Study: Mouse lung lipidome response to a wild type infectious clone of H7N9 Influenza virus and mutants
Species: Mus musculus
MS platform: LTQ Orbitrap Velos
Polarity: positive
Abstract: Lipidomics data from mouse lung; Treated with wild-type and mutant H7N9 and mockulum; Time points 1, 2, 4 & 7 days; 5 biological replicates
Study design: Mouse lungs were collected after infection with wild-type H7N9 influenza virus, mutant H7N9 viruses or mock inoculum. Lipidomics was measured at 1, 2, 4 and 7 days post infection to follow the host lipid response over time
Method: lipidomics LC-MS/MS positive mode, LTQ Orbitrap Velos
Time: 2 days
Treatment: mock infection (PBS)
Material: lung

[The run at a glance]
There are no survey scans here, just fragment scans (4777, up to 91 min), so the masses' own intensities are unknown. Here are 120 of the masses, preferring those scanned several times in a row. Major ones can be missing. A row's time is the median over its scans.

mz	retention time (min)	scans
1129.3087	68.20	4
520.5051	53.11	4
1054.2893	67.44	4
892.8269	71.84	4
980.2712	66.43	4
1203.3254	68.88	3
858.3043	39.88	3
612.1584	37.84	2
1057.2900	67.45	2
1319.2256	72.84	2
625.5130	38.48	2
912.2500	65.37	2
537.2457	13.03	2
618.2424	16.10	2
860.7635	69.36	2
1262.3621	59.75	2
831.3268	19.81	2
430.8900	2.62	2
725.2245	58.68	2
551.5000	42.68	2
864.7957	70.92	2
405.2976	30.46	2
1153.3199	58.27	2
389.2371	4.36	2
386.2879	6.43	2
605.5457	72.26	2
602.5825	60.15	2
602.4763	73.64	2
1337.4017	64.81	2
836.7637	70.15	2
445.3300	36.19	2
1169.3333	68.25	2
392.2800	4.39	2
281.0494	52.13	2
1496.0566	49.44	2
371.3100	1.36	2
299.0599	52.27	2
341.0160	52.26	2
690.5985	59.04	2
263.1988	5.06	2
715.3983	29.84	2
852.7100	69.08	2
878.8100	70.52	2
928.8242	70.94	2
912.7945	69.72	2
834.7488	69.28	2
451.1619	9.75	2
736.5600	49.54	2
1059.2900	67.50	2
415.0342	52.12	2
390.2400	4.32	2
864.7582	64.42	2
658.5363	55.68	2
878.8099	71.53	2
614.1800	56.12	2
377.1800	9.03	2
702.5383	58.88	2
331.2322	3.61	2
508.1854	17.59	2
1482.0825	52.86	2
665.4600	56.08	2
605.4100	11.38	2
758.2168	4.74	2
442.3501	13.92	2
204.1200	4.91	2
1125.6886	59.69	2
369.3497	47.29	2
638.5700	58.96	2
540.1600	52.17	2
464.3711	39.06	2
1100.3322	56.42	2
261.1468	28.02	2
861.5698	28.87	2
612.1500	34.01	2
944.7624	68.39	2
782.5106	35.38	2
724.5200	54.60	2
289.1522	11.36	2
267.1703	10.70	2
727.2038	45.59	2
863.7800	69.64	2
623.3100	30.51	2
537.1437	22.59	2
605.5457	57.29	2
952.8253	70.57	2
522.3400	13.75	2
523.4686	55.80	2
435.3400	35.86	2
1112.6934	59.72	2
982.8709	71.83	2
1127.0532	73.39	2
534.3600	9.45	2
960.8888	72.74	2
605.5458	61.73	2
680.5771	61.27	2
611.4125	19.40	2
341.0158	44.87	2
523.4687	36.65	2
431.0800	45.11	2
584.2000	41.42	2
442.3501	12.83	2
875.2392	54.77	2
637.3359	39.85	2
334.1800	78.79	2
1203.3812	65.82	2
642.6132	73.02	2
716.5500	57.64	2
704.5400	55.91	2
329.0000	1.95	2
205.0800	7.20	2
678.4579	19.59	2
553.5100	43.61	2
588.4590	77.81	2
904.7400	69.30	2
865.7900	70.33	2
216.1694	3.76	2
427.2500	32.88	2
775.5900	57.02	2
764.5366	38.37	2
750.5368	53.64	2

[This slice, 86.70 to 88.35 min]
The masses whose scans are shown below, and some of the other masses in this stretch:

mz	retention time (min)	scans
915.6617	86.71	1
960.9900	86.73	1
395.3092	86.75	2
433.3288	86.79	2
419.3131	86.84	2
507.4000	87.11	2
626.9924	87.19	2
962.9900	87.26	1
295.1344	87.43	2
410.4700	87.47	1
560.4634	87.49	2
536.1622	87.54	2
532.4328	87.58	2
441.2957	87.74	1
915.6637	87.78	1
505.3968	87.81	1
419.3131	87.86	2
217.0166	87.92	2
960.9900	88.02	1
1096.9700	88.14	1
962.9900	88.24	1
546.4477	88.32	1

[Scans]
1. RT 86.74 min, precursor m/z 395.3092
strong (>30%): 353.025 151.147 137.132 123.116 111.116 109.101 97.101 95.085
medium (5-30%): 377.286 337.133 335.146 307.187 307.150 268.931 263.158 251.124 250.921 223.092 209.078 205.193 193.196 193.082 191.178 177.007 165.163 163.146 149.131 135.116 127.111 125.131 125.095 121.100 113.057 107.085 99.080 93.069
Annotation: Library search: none. Formula: undetermined. Low-mass fragments fit 165.163 C12H21+, 151.147 C11H19+, 149.131 C11H17+, 137.132 C10H17+, 135.116 C10H15+, 127.111 C8H15O+, 123.116 C9H15+, 121.100 C9H13+, 111.116 C8H15+, 109.101 C8H13+, 107.085 C8H11+, 99.080 C6H11O+, 97.101 C7H13+, 95.085 C7H11+, 93.069 C7H9+.

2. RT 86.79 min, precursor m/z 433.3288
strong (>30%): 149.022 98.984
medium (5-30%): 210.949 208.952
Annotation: Tentative composition C27H45O4+. Much of the strong signal is not assigned to this ion.

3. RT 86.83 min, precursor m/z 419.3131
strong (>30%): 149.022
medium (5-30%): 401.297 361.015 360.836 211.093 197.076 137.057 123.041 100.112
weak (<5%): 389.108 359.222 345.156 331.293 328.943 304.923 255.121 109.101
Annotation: Tentative composition C26H43O4+.
Peak assignments:
- 109.101: C8H13+
- 149.022: C8H5O3+

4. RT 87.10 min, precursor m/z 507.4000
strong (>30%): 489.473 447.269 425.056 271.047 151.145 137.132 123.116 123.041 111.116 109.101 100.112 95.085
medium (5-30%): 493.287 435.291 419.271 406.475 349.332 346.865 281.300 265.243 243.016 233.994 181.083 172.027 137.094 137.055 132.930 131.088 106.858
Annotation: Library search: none. Formula: undetermined. Low-mass fragments fit 137.132 C10H17+, 123.116 C9H15+, 111.116 C8H15+, 109.101 C8H13+, 100.112 C6H14N+, 95.085 C7H11+.

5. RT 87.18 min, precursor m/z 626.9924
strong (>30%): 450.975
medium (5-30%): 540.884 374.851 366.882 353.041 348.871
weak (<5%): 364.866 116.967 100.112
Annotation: Likely inorganic or metal-containing ion.

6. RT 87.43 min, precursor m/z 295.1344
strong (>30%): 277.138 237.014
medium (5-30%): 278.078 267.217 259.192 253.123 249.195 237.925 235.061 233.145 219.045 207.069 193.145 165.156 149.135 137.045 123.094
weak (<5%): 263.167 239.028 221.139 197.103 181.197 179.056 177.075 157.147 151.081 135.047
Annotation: Likely siloxane background ion. A better scan would help confirm this.

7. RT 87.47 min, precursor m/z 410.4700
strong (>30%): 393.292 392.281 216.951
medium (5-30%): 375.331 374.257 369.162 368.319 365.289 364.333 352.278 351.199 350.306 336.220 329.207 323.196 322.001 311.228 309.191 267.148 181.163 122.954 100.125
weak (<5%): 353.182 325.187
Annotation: Tentative composition C28H60N+. A better scan would help confirm this.

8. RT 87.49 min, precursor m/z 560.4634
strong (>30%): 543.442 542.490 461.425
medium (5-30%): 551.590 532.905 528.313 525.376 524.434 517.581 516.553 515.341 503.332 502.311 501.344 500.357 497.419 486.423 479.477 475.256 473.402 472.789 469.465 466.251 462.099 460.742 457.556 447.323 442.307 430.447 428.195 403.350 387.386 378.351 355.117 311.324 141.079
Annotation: Tentative composition C35H62NO4+. A better scan would help confirm this.

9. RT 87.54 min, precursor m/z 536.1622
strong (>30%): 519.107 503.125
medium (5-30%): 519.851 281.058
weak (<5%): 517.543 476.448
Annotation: Likely siloxane background ion. A better scan would help confirm this.

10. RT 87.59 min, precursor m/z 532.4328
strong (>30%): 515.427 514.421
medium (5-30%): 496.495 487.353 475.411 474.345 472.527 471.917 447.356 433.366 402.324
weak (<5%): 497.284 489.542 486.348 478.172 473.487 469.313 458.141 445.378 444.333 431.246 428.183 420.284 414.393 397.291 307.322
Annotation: Tentative composition C33H58NO4+.

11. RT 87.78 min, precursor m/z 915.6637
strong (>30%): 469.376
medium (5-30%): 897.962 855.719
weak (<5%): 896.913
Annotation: Tentative composition C56H92NaO8+. A better scan would help confirm this. Much of the strong signal is not assigned to this ion.

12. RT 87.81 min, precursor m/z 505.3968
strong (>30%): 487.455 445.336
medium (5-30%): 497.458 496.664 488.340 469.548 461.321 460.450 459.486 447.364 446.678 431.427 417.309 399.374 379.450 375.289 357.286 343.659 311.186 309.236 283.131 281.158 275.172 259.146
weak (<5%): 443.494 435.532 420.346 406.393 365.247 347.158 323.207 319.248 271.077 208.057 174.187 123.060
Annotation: Tentative composition C30H53N2O4+. A better scan would help confirm this. Much of the strong signal is not assigned to this ion.

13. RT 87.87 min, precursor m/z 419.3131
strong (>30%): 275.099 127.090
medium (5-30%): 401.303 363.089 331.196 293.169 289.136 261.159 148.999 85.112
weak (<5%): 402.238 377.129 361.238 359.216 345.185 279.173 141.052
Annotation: Tentative composition C26H43O4+. A better scan would help confirm this. Much of the strong signal is not assigned to this ion.

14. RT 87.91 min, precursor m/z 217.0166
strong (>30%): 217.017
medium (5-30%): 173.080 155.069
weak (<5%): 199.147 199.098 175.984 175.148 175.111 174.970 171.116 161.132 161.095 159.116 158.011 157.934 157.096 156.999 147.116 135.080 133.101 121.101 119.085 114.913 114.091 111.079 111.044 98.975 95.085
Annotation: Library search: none. Formula: undetermined. Losses from the precursor: C3H6 to 174.970. Low-mass fragments fit 111.044 C6H7O2+.

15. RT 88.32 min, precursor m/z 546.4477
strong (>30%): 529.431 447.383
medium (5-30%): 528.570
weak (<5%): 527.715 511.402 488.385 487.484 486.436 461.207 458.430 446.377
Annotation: Tentative composition C34H60NO4+.
Peak assignments:
- 447.383: C32H49N+•

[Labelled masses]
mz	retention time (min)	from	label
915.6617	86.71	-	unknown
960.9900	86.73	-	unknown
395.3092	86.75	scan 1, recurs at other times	unknown (perhaps background, or a peak's tail)
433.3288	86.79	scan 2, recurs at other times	tentatively C27H45O4+ (the spectrum may be mixed) (perhaps background, or a peak's tail)
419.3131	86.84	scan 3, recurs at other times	tentatively C26H43O4+ (perhaps background, or a peak's tail)
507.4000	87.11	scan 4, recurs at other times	unknown (perhaps background, or a peak's tail)
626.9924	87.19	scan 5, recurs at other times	probably an inorganic or metal-containing ion (perhaps background, or a peak's tail)
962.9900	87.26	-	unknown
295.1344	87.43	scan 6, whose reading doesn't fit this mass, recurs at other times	unknown (perhaps background, or a peak's tail)
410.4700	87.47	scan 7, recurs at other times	tentatively C28H60N+ (perhaps background, or a peak's tail)
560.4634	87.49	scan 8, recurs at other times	tentatively C35H62NO4+ (perhaps background, or a peak's tail)
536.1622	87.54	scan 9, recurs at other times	probably a siloxane background ion (perhaps background, or a peak's tail)
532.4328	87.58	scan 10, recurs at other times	tentatively C33H58NO4+ (perhaps background, or a peak's tail)
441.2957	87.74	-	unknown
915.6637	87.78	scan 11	tentatively C56H92NaO8+ (the spectrum may be mixed)
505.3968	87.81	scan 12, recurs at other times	tentatively C30H53N2O4+ (the spectrum may be mixed) (perhaps background, or a peak's tail)
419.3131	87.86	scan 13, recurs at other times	tentatively C26H43O4+ (the spectrum may be mixed) (perhaps background, or a peak's tail)
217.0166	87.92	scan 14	unknown
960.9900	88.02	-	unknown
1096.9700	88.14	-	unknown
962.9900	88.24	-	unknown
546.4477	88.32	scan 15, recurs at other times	tentatively C34H60NO4+ (perhaps background, or a peak's tail)